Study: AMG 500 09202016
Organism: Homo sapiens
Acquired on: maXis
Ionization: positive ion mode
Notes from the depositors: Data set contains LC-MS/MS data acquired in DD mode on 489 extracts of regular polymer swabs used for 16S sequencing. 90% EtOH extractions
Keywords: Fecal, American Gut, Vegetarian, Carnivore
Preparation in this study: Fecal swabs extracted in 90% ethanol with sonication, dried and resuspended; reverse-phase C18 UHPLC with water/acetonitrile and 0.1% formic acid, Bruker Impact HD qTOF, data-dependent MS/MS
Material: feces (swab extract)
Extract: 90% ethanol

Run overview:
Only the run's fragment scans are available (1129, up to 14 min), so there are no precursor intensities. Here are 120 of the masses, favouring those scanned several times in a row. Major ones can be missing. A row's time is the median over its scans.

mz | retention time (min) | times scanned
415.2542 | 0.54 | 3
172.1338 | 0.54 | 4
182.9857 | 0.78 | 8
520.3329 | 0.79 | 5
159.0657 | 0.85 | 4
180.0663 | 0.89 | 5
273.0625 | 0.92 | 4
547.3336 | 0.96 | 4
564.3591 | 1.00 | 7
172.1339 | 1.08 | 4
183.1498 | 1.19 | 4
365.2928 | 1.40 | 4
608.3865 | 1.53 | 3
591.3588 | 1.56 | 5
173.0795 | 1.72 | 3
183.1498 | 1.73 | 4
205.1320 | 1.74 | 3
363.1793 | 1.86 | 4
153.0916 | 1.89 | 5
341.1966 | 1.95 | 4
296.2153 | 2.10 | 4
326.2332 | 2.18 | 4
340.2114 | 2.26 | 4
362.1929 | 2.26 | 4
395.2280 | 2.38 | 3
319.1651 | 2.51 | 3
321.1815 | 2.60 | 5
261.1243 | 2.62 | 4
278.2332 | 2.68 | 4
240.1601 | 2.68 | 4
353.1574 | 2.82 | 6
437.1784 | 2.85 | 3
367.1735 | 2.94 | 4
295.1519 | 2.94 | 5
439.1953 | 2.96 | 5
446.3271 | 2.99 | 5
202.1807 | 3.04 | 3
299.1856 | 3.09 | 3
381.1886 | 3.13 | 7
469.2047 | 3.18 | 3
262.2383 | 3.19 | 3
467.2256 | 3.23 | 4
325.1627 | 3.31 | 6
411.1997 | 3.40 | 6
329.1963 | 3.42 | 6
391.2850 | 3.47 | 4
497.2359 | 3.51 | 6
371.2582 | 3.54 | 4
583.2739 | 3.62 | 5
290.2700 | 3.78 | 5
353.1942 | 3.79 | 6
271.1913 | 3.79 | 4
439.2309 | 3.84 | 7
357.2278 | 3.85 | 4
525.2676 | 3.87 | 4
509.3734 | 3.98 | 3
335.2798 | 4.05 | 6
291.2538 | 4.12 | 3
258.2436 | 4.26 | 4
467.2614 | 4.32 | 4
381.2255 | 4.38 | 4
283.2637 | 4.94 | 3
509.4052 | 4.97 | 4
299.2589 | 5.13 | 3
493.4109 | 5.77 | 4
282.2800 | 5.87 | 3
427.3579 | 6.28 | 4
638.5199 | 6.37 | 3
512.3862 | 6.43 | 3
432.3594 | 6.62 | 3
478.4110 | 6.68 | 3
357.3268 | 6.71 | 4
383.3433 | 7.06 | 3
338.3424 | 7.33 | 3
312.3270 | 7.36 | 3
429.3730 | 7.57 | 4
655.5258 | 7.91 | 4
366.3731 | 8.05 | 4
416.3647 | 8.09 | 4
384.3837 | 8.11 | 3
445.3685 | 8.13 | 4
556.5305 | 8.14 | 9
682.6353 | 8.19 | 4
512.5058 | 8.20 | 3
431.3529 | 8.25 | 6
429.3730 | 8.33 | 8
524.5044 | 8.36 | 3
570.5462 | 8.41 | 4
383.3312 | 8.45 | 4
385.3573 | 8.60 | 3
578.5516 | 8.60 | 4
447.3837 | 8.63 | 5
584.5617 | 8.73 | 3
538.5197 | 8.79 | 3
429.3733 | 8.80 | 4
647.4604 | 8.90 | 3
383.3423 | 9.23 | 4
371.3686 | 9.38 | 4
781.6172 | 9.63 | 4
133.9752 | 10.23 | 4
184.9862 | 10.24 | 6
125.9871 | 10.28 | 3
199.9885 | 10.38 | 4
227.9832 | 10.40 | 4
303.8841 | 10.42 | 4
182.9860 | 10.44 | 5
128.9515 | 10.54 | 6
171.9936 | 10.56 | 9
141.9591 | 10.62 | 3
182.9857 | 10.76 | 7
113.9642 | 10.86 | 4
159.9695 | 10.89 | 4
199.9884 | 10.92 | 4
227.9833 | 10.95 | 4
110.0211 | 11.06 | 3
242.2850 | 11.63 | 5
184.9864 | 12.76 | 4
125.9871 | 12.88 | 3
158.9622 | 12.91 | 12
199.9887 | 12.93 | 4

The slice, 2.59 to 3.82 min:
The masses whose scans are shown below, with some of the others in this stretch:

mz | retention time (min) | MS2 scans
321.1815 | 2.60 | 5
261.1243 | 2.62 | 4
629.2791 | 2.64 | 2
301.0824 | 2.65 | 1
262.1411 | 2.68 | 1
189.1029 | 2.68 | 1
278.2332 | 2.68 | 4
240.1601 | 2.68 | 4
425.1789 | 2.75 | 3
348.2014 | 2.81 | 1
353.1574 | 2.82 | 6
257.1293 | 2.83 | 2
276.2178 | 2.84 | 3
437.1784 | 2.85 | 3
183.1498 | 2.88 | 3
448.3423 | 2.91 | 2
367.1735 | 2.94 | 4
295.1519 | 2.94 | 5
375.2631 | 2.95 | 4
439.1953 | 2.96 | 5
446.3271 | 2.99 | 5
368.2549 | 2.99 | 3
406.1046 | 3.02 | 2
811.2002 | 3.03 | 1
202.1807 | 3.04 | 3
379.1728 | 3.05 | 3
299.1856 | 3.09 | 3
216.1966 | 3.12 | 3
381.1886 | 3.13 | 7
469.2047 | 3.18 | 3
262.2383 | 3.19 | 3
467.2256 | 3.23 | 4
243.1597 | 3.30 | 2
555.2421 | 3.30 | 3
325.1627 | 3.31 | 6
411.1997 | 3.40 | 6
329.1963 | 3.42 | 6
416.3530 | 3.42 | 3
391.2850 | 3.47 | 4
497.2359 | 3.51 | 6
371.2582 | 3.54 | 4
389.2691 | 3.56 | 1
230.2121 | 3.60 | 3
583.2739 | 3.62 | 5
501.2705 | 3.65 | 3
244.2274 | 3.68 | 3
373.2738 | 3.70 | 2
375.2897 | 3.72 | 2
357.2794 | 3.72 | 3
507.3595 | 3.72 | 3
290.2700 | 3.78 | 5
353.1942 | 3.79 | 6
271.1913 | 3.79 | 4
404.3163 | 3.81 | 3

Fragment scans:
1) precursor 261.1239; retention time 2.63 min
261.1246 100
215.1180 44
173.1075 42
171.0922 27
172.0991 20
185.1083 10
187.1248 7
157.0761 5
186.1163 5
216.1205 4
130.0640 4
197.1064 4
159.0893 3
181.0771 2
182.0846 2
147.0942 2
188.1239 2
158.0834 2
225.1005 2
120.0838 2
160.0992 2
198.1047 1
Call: Ion C14H17N2O3+, likely [M+H]+ of C14H16N2O3; structure open. Class: Benzimidazoles.
Peak formulas, by exact mass: 157.0761 C10H9N2+ | 171.0922 C11H11N2+ (C3H6O3 lost) | 173.1075 C11H13N2+ (C3H4O3 lost) | 181.0771 C12H9N2+ | 185.1083 C12H13N2+ (C2H4O3 lost) | 186.1163 C12H14N2+• | 187.1248 C12H15N2+ (C2H2O3 lost) | 215.1180 C13H15N2O+ (CH2O2 lost) | 261.1246 precursor
Possible structures for C14H16N2O3 [M+H]+ (probability): Cc1cc2nc(C3CCC(C(=O)O)O3)[nH]c2cc1C: 0.13 | Cc1cc(C)c2nc(C3CCC(C(=O)O)O3)[nH]c2c1: 0.04 | other: 0.83

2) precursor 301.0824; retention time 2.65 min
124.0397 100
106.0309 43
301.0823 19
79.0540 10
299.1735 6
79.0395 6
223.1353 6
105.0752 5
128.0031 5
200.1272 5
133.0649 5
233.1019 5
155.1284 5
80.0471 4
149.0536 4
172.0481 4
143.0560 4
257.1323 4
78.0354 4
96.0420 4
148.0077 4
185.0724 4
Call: Ion C15H13N2O5+, likely [M+H]+ of C15H12N2O5; structure open.
Peak formulas, by exact mass: 79.0540 C6H7+ | 124.0397 C6H6NO2+ | 133.0649 C9H9O+ | 185.0724 C11H9N2O+ | 301.0823 precursor

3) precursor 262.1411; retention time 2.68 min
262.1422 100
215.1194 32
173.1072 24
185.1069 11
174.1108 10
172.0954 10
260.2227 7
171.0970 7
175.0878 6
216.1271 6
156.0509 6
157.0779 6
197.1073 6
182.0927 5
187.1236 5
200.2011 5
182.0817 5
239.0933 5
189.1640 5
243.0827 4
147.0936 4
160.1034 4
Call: Ion formula probably C13H21NNaO3+. This ion alone may not settle the call.

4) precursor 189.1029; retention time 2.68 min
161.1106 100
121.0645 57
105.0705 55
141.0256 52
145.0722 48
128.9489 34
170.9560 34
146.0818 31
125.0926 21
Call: Fragments with one fitting formula: 105.0705 C8H9+. Formula: undetermined. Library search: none.

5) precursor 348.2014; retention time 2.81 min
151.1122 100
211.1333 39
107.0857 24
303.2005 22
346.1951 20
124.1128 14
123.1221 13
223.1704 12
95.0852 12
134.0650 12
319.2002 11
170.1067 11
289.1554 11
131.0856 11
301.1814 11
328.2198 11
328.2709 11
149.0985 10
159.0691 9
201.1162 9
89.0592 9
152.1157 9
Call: Ion formula probably C16H30NO7+. This scan alone may not settle the call.
Peak formulas, by exact mass: 89.0592 C4H9O2+ | 95.0852 C7H11+ | 107.0857 C8H11+ | 131.0856 C10H11+ | 151.1122 C10H15O+ | 211.1333 C12H19O3+ | 223.1704 C14H23O2+

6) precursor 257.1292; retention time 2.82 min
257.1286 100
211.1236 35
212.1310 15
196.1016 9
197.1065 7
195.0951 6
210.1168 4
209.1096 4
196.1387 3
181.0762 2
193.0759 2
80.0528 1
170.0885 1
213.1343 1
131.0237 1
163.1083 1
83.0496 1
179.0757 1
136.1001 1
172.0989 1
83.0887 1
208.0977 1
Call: Precursor loses CH2O2 to 211.1236. Tentative formulas, best first: C15H17N2O2+, score 0.90. The first would be C15H16N2O2 as [M+H]+. Assuming C15H17N2O2+: fragment formulas: 211.1236 C14H15N2+, 181.0762 C12H9N2+. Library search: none.

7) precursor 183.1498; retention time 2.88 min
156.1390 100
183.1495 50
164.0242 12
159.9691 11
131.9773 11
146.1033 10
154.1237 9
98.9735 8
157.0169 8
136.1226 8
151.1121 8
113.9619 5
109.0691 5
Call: Ion C10H19N2O+, likely [M+H]+ of C10H18N2O; structure open.
Peak formulas, by exact mass: 154.1237 C9H16NO+ (CH3N lost) | 156.1390 C9H18NO+ (HCN lost) | 183.1495 precursor

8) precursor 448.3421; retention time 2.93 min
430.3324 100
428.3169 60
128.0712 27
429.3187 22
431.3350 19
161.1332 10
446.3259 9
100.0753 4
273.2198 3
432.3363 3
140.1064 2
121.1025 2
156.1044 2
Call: Composition C27H46NO4+; not identified further. Class: Steroids and steroid derivatives.
Peak formulas, by exact mass: 100.0753 C5H10NO+ | 128.0712 C6H10NO2+ | 161.1332 C12H17+ | 430.3324 C27H44NO3+ (H2O lost)

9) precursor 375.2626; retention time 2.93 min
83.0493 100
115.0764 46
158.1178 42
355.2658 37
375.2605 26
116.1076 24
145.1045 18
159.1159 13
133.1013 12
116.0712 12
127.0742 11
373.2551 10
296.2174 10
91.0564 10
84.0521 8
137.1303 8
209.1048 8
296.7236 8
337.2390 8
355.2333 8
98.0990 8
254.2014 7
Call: Fragments with one fitting formula: 133.1013 C10H13+, 116.1076 C6H14NO+, 116.0712 C5H10NO2+, 115.0764 C6H11O2+. Formula: undetermined. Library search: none.

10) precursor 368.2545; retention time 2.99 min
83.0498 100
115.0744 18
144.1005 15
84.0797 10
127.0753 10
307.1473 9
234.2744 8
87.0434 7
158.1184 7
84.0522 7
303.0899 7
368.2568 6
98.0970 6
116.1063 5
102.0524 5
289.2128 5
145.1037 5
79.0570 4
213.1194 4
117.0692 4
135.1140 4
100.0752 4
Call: Ion C19H34N3O4+, likely [M+H]+ of C19H33N3O4; structure open. This scan alone may not settle the call.
Peak formulas, by exact mass: 83.0498 C5H7O+ | 98.0970 C6H12N+ | 127.0753 C7H11O2+ | 158.1184 C8H16NO2+ | 289.2128 C14H29N2O4+ (C5H5N lost) | 368.2568 precursor

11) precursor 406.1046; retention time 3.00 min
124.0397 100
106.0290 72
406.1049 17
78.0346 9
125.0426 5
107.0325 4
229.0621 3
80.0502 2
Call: Tentative formulas, best first: C16H19F3N3O4S+, score 0.65; C21H16N3O6+, score 0.25; C16H21N3NaO6S+, score 0.09. The first would be C16H18F3N3O4S as [M+H]+. Assuming C16H19F3N3O4S+: fragment formulas: 124.0397 C6H6NO2+, 106.0290 C6H4NO+. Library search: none.

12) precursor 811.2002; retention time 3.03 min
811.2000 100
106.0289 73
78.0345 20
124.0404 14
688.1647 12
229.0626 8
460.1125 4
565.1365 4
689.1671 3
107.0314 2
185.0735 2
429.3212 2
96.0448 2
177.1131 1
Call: [M+H]+ of C42H30N6O12, probably inositol hexanicotinate, O=C(OC1C(OC(=O)c2cccnc2)C(OC(=O)c2cccnc2)C(OC(=O)c2cccnc2)C(OC(=O)c2cccnc2)C1OC(=O)c1cccnc1)c1cccnc1. Class: Carboxylic acids and derivatives.
Peak formulas, by exact mass: 78.0345 C5H4N+ (piece *c1cccnc1) | 106.0289 C6H4NO+ (piece *C(=O)c1cccnc1) | 124.0404 C6H6NO2+ (piece *OC(=O)c1cccnc1) | 229.0626 C12H9N2O3+ | 811.2000 precursor
Possible structures for C42H30N6O12 [M+H]+ (probability): inositol hexanicotinate, O=C(OC1C(OC(=O)c2cccnc2)C(OC(=O)c2cccnc2)C(OC(=O)c2cccnc2)C(OC(=O)c2cccnc2)C1OC(=O)c1cccnc1)c1cccnc1: 0.80 | other: 0.20

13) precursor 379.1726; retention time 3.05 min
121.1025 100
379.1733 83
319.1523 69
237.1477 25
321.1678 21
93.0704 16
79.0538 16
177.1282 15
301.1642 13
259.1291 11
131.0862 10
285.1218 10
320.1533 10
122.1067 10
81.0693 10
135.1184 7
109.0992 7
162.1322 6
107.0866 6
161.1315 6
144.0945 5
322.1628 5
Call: Ion C18H28NaO7+, likely [M+Na]+ of C18H28O7; structure open. Class: Carboxylic acids and derivatives.
Peak formulas, by exact mass: 79.0538 C6H7+ | 93.0704 C7H9+ | 107.0866 C8H11+ | 121.1025 C9H13+ | 131.0862 C10H11+ | 135.1184 C10H15+ | 177.1282 C12H17O+ | 237.1477 C12H22NaO3+ | 319.1523 C16H24NaO5+ (C2H4O2 lost) | 321.1678 C16H26NaO5+ (C2H2O2 lost) | 379.1733 precursor

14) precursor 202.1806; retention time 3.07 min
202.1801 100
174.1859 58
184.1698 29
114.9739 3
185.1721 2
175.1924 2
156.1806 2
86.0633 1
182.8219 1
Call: Ion C11H24NO2+, likely [M+H]+ of C11H23NO2; structure open.
Peak formulas, by exact mass: 174.1859 C10H24NO+ (CO lost) | 184.1698 C11H22NO+ (H2O lost) | 202.1801 precursor
Possible structures for C11H23NO2 [M+H]+ (probability): CCCCCCCCN(C=O)CCO (in silico): 0.18 | other: 0.82

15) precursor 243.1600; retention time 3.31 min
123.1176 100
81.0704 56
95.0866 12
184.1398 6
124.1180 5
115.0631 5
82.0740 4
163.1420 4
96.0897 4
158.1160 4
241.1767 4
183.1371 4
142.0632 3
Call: Ion C13H23O4+, likely [M+H]+ of C13H22O4; structure open.
Peak formulas, by exact mass: 81.0704 C6H9+ | 95.0866 C7H11+ | 123.1176 C9H15+

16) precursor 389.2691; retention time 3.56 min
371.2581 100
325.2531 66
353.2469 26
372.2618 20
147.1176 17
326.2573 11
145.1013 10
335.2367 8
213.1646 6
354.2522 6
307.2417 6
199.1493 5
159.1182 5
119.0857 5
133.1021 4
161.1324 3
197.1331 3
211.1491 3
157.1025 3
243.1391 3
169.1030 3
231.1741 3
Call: Composition C24H37O4+; not identified further. Class: Steroids and steroid derivatives.
Peak formulas, by exact mass: 119.0857 C9H11+ | 145.1013 C11H13+ | 147.1176 C11H15+ | 159.1182 C12H15+ | 199.1493 C15H19+ | 213.1646 C16H21+ | 325.2531 C23H33O+ (CH2O2 + H2O lost) | 371.2581 C24H35O3+ (H2O lost)

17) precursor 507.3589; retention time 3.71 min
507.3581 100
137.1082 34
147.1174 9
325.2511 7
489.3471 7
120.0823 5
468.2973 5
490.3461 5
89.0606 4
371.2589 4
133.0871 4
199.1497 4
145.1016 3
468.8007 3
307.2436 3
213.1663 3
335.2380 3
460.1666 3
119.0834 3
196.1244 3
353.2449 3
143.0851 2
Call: Fragments with one fitting formula: 147.1174 C11H15+, 145.1016 C11H13+, 137.1082 C8H13N2+, 133.0871 C6H13O3+, 89.0606 C4H9O2+. Formula: undetermined. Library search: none.

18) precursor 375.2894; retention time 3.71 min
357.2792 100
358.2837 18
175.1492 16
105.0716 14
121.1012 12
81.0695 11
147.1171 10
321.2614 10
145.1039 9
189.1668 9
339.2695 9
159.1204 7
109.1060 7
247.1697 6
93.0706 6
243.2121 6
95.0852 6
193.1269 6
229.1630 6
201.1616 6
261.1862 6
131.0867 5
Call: Composition C24H39O3+; not identified further. Class: Steroids and steroid derivatives.
Peak formulas, by exact mass: 81.0695 C6H9+ | 93.0706 C7H9+ | 95.0852 C7H11+ | 121.1012 C9H13+ | 131.0867 C10H11+ | 147.1171 C11H15+ | 175.1492 C13H19+ | 243.2121 C18H27+ | 247.1697 C16H23O2+ | 261.1862 C17H25O2+ | 339.2695 C24H35O+ (2 H2O lost) | 357.2792 C24H37O2+ (H2O lost)

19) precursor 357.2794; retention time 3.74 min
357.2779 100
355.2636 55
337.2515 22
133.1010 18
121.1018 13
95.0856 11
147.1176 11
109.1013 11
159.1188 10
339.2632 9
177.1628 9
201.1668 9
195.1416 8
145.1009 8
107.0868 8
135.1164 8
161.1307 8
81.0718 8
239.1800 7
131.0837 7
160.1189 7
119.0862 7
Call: Fragments with one fitting formula: 147.1176 C11H15+, 121.1018 C9H13+, 119.0862 C9H11+, 109.1013 C8H13+, 107.0868 C8H11+, 95.0856 C7H11+. Formula: undetermined. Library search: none.

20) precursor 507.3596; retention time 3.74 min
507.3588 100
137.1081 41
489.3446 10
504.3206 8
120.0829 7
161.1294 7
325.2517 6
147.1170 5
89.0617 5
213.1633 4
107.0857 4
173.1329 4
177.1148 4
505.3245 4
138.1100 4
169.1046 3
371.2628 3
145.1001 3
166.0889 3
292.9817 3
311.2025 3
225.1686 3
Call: Fragments with one fitting formula: 173.1329 C13H17+, 161.1294 C7H17N2O2+, 147.1170 C11H15+, 137.1081 C8H13N2+, 107.0857 C8H11+. Formula: undetermined. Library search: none.

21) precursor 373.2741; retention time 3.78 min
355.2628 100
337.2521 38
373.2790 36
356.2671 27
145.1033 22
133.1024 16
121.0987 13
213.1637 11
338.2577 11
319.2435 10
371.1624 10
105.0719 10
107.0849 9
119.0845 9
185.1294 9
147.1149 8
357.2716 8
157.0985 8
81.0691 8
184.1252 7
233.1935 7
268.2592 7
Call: Composition C24H37O3+; not identified further.

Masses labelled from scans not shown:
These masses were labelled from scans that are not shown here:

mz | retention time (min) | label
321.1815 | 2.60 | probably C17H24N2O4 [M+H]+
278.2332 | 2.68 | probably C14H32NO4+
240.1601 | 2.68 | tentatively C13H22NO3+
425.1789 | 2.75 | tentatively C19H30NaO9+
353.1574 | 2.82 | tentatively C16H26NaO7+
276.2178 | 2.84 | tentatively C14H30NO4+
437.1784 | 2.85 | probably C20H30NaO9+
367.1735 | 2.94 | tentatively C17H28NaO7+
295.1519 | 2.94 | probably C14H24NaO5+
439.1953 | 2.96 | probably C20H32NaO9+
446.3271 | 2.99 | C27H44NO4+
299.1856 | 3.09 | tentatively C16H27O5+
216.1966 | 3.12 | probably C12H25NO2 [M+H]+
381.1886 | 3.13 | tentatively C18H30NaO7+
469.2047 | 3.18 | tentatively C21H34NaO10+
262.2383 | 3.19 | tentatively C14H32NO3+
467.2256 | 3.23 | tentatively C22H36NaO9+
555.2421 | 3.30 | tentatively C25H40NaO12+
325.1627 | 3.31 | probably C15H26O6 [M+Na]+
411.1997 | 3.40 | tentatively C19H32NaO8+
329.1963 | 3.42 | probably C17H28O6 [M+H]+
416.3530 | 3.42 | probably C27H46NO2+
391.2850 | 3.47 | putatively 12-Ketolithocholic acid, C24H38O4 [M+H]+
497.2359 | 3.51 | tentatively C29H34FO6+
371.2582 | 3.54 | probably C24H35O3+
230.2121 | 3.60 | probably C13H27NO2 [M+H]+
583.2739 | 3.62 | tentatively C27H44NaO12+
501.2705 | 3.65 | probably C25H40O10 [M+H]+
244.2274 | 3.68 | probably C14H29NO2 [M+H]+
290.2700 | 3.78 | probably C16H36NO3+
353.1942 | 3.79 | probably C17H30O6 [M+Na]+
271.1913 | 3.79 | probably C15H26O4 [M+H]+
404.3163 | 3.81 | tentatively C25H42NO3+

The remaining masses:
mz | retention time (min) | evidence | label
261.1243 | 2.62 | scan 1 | probably C14H16N2O3 [M+H]+
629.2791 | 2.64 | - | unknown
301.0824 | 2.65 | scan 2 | probably C15H12N2O5 [M+H]+
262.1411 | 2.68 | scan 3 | tentatively C13H21NNaO3+
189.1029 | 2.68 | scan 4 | unknown
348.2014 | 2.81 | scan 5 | tentatively C16H30NO7+
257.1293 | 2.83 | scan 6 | unknown
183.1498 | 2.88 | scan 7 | probably C10H18N2O [M+H]+
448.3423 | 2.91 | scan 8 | C27H46NO4+
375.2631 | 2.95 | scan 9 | unknown
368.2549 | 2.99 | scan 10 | probably C19H33N3O4 [M+H]+
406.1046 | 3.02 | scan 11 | unknown
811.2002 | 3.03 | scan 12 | likely inositol hexanicotinate, C42H30N6O12 [M+H]+
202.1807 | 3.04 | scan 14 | probably C11H23NO2 [M+H]+
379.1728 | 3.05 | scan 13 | probably C18H28O7 [M+Na]+
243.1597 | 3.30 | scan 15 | probably C13H22O4 [M+H]+
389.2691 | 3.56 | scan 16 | C24H37O4+
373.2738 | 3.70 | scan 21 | probably C24H37O3+
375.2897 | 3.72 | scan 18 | C24H39O3+
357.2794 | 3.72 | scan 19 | unknown
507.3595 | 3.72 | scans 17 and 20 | unknown